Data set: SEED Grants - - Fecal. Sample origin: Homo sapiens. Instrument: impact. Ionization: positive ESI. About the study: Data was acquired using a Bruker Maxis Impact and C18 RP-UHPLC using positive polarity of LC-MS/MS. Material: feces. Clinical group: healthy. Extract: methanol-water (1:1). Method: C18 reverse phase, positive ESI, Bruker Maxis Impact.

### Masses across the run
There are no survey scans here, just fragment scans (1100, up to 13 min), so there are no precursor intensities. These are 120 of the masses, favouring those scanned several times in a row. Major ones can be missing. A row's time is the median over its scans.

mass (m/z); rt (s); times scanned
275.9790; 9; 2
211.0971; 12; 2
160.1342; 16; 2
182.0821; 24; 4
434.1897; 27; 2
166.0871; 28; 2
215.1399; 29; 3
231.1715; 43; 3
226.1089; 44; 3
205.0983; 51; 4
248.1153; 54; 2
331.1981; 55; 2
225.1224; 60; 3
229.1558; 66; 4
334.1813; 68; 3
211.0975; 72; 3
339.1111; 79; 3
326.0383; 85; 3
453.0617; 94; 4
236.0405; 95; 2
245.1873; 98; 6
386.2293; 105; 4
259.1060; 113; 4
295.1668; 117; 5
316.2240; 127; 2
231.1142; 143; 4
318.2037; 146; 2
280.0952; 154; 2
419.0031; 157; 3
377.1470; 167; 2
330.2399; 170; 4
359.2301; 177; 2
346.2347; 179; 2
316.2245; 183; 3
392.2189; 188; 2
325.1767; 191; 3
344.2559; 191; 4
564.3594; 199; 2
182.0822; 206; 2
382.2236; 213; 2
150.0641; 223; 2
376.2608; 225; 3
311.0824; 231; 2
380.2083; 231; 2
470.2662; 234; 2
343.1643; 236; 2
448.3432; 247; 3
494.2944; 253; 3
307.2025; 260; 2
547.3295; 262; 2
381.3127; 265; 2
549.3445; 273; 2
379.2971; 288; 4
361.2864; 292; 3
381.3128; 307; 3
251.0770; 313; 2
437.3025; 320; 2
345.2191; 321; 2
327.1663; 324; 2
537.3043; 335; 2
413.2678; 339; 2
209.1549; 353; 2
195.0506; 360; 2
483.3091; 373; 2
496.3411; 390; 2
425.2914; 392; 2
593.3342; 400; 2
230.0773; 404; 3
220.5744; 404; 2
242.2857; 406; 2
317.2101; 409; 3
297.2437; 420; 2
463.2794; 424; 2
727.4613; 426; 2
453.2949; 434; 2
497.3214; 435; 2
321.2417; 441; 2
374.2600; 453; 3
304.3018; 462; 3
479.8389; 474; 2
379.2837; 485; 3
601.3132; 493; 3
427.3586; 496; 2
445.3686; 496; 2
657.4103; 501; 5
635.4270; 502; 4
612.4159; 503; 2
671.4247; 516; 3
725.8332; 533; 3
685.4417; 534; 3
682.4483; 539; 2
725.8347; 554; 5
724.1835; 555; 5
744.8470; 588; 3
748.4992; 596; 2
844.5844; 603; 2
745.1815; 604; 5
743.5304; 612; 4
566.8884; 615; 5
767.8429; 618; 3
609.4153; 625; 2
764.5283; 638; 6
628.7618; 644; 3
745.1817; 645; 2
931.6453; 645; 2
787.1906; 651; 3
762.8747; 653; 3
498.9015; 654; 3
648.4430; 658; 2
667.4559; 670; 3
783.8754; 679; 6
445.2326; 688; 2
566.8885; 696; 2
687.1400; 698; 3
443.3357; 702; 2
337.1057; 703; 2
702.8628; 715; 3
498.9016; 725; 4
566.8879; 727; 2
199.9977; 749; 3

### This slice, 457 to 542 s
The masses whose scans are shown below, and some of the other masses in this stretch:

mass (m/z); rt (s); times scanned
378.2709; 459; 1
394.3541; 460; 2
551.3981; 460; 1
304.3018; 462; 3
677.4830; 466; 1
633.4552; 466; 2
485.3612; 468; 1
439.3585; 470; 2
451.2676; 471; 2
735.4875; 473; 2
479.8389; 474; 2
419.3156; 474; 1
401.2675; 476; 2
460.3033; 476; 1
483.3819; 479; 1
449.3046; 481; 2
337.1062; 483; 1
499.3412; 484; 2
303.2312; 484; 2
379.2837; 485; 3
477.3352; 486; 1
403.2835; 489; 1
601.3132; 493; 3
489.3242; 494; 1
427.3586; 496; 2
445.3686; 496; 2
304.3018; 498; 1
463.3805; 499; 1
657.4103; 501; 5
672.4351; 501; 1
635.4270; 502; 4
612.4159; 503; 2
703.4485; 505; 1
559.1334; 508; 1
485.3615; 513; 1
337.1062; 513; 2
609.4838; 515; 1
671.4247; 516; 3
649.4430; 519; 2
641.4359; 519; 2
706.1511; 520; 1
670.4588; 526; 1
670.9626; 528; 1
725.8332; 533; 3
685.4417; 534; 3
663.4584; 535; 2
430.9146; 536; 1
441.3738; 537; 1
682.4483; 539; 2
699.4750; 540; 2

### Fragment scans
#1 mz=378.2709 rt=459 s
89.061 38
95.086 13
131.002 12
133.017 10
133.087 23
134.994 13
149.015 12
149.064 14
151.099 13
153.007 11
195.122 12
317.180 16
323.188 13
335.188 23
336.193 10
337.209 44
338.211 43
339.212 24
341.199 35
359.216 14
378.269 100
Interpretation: Small ions: 133.087 C6H13O3+, 95.086 C7H11+. Possible markers: 133.087 (polyethylene glycol unit).

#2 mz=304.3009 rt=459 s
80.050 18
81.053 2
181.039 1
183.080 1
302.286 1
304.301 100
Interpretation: The ion is C21H38N+. (p = 1.00)

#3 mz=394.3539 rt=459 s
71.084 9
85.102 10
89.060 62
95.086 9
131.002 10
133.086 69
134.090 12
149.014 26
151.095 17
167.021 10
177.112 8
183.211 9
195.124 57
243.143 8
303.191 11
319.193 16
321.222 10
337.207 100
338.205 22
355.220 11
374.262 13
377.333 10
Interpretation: Best ion formula, uncertain: C21H48NO5+. Much of the strong signal is not assigned to this ion.

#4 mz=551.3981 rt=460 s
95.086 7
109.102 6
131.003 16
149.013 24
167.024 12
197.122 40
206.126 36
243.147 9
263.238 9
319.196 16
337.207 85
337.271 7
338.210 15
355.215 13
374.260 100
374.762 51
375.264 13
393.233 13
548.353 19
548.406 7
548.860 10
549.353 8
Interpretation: Small ions: 109.102 C8H13+, 95.086 C7H11+.

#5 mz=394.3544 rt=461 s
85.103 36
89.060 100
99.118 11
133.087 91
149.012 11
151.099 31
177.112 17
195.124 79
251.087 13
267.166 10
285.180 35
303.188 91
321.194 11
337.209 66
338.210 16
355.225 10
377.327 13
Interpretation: C21H48NO5+; most likely C21H44O5 as [M+NH4]+. No structure assigned. (p = 0.91). Likely class: Organooxygen compounds. This scan alone may not settle the call.
Possible structures for C21H44O5 [M+NH4]+ (probability): 2-[2-[2-(2-tridecoxyethoxy)ethoxy]ethoxy]ethanol, CCCCCCCCCCCCCOCCOCCOCCOCCO (0.12); 2-[2-[2-(2-tridecan-7-yloxyethoxy)ethoxy]ethoxy]ethanol, CCCCCCC(CCCCCC)OCCOCCOCCOCCO (0.06); CCCCCCCCCCCC(C)OCCOCCOCCOCCO (in silico) (0.04); none of these (0.78)

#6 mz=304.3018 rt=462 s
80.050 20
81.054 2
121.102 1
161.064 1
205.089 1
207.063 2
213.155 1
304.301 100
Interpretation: The ion is C21H38N+. (p = 1.00)

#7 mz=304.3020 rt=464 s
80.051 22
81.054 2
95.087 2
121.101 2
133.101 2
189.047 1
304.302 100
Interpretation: [M]+ of C21H38N; probably Cetylpyridinium, CCCCCCCCCCCCCCCC[n+]1ccccc1 or a near isomer. (p = 0.82).
Possible structures for C21H38N [M]+ (probability): Cetylpyridinium, CCCCCCCCCCCCCCCC[n+]1ccccc1 (0.47); none of these (0.53)

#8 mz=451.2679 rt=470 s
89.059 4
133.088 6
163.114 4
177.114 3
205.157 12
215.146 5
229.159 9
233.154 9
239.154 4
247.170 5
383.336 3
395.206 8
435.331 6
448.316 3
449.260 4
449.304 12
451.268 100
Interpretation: Precursor loses C4H8 to 395.206. Small ions: 89.059 C4H9O2+. Possible markers: 89.059 (polyethylene glycol unit).

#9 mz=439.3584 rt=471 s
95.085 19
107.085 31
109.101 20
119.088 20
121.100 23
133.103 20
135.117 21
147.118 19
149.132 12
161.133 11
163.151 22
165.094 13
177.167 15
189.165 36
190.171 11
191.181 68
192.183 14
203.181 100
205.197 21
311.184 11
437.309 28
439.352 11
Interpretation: The ion is C30H47O2+. (p = 1.00) Likely class: Prenol lipids.

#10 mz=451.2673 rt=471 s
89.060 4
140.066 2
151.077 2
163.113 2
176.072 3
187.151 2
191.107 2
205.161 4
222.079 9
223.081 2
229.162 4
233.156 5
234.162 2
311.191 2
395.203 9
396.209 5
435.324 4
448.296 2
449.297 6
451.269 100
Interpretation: Precursor loses C4H8 to 395.203. Small ions: 89.060 C4H9O2+. Possible markers: 89.060 (polyethylene glycol unit).

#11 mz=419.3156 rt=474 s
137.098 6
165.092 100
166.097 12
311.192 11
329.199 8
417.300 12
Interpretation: C26H43O4+; most likely C26H42O4 as [M+H]+. No structure assigned. (p = 0.74).
Possible structures for C26H42O4 [M+H]+ (probability): 11'-Carboxy-alpha-chromanol, Cc1c(C)c2c(c(C)c1O)CCC(C)(CCCC(C)CCCC(C)CCC(=O)O)O2 (0.50); CCCCCCOCCCCCCC(=O)C1(C)CCc2c(C)c(O)c(C)c(C)c2O1 (0.03); none of these (0.47)

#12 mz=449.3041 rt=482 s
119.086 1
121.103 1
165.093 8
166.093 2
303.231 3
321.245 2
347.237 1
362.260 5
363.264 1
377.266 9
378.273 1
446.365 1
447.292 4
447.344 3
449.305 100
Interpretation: Small ions: 165.093 C10H13O2+, 119.086 C9H11+.

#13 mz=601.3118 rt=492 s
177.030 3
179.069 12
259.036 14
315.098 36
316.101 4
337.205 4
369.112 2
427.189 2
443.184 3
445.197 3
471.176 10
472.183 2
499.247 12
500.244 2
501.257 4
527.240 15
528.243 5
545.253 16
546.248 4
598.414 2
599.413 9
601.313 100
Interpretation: C28H51NaO10P+; most likely C28H51O10P as [M+Na]+. No structure assigned. (p = 0.83)

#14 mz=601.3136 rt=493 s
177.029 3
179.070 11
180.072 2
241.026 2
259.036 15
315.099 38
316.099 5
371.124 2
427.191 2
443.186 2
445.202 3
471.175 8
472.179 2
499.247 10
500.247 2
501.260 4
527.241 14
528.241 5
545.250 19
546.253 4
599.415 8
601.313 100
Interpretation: C28H51NaO10P+; most likely C28H51O10P as [M+Na]+. No structure assigned. (p = 0.84)

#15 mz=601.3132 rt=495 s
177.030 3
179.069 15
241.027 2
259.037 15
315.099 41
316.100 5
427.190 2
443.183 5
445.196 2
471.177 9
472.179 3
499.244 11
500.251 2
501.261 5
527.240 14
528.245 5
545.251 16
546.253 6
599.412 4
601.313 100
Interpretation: C28H51NaO10P+; most likely C28H51O10P as [M+Na]+. No structure assigned. (p = 0.85)

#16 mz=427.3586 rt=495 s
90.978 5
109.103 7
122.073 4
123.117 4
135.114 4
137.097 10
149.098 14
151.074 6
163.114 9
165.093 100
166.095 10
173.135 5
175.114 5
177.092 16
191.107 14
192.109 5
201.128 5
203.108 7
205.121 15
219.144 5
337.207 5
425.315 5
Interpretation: The ion is C29H47O2+. (p = 0.94). Likely class: Prenol lipids.
Possible structures for C29H46O2 [M+H]+ (probability): CC(C)=CCCC(C)=CCCC(C)CCCC1(C)CCc2c(C)c(O)c(C)c(C)c2O1 (0.48); none of these (0.52)

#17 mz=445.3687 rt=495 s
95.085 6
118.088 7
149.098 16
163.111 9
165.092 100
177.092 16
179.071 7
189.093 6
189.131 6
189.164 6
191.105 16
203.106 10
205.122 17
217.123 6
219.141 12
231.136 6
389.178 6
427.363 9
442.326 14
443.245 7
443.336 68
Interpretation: The ion is C29H49O3+. (p = 0.95) Likely class: Prenol lipids.

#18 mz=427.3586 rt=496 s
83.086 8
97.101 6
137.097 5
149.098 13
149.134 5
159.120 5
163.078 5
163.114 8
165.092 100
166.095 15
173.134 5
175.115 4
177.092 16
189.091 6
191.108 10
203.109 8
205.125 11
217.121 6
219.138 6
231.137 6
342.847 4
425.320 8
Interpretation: The ion is C29H47O2+. (p = 0.94). Likely class: Prenol lipids.
Possible structures for C29H46O2 [M+H]+ (probability): CC(C)=CCCC(C)=CCCC(C)CCCC1(C)CCc2c(C)c(O)c(C)c(C)c2O1 (0.48); none of these (0.52)

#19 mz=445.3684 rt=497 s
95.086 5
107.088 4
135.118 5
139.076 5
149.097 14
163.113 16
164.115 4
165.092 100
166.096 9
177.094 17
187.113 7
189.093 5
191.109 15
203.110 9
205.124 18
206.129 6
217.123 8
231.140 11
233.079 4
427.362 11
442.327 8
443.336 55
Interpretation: Best ion formula, uncertain: C29H49O3+. (p = 0.72). Likely class: Prenol lipids.
Possible structures for C29H48O3 [M+H]+ (probability): Cc1c(C)c2c(c(C)c1O)CC(=O)C(C)(CCCC(C)CCCC(C)CCCC(C)C)O2 (0.07); Cc1c(C)c2c(c(C)c1O)CCC(C)(CCCC(C)CCCC(C)CCCC1(C)CO1)O2 (in silico) (0.06); Cc1c(C)c2c(c(C)c1O)CCC(C)(CCCC(C)CCCC(C)CCCC(C)C=O)O2 (in silico) (0.05); none of these (0.82)

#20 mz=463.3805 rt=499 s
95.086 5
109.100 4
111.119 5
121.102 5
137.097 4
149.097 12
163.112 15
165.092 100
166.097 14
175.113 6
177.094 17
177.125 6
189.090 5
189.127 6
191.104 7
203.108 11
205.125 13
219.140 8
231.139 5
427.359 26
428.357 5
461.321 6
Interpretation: C29H51O4+; most likely C29H50O4 as [M+H]+. No structure assigned. (p = 0.96). Likely class: Prenol lipids.
Possible structures for C29H50O4 [M+H]+ (probability): Cc1c(C)c2c(c(C)c1O)CCC(C)(CCCC(C)CCCC(C)(O)CCCC(C)(C)O)O2 (0.22); Cc1c(C)c2c(c(C)c1O)CCC(C)(CCCC(C)CC(O)CC(C)CCCC(C)(C)O)O2 (0.05); CC1=C(C)C(=O)C(CCC(C)(O)CCCC(C)CCCC(C)CCCC(C)CO)=C(C)C1=O (0.04); none of these (0.69)

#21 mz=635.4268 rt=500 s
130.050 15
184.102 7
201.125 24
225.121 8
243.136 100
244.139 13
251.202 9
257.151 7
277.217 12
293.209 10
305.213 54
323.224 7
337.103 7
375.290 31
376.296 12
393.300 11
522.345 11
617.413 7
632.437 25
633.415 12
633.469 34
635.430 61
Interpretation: Small ions: 130.050 C5H8NO3+.

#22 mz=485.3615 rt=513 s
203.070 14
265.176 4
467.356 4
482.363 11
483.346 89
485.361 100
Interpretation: Candidate ion formulas, none certain: C26H49N2O6+, score 0.17; C31H49O4+, score 0.12.

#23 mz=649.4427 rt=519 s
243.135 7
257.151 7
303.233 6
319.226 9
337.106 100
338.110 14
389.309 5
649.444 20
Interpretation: Candidate ion formulas, none certain: C36H61N2O8+, score 0.16.

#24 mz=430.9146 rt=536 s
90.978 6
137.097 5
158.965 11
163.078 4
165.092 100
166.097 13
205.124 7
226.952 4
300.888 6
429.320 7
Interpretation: Reads as salt cluster ion. (p = 0.85)

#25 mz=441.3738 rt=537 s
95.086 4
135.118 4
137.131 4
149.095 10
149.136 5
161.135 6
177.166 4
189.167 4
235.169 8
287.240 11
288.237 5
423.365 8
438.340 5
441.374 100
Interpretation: The ion is C30H49O2+. This scan alone may not settle the call. (p = 0.96).
Possible structures for C30H48O2 [M+H]+ (probability): 11-oxo-alpha-amyrin, CC1CCC2(C)CCC3(C)C(=CC(=O)C4C5(C)CCC(O)C(C)(C)C5CCC43C)C2C1C (0.18); 11-oxo-beta-amyrin, CC1(C)CCC2(C)CCC3(C)C(=CC(=O)C4C5(C)CCC(O)C(C)(C)C5CCC43C)C2C1 (0.03); none of these (0.79)

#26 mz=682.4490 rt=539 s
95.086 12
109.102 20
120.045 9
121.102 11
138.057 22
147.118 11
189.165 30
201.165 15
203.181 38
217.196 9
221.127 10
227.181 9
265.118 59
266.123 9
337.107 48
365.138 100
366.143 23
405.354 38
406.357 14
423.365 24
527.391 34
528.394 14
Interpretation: Best ion formula, uncertain: C44H60NO5+. (p = 0.55)

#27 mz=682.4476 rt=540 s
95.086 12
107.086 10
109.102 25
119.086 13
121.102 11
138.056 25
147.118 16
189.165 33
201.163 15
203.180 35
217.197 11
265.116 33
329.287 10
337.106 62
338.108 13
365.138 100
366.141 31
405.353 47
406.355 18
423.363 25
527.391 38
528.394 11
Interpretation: Best ion formula, uncertain: C44H60NO5+. (p = 0.55)

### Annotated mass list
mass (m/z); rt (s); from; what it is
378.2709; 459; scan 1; unknown
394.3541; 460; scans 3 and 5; probably C21H44O5 [M+NH4]+
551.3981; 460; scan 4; unknown
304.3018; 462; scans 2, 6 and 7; likely Cetylpyridinium or an isomer, C21H38N [M]+, usually a lab contaminant
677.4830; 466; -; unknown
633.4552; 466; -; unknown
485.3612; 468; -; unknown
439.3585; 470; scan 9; C30H47O2+
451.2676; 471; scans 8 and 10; unknown
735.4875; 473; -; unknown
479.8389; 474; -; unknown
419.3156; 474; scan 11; probably C26H42O4 [M+H]+
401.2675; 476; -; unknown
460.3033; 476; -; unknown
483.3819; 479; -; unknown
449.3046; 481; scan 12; unknown
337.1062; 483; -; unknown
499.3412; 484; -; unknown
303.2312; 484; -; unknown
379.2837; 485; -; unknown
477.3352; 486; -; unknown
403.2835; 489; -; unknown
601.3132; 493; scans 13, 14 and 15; probably C28H51O10P [M+Na]+
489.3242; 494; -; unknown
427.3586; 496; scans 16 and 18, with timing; probably [M+H-2H2O]+ of the molecule that gives 463.3805 (C29H50O4)
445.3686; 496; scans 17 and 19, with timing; probably [M+H-H2O]+ of the molecule that gives 463.3805 (C29H50O4)
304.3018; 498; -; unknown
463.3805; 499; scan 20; probably C29H50O4 [M+H]+
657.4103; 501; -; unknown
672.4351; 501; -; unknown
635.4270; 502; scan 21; unknown
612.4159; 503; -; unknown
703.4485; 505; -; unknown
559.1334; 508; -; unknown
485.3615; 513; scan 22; unknown
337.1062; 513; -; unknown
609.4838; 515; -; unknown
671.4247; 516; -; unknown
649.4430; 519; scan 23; unknown
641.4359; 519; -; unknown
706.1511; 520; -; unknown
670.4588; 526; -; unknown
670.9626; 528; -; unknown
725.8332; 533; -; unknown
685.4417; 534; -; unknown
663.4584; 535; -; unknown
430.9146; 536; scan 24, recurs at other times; probably a salt cluster ion (perhaps background, or a peak's tail)
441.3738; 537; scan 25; probably C30H49O2+
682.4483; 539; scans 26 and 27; tentatively C44H60NO5+
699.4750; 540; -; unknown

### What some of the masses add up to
- At 499 s, 3 masses probably come from one molecule, C29H50O4: 463.3805 [M+H]+, 445.3686 [M+H-H2O]+ and 427.3586 [M+H-2H2O]+.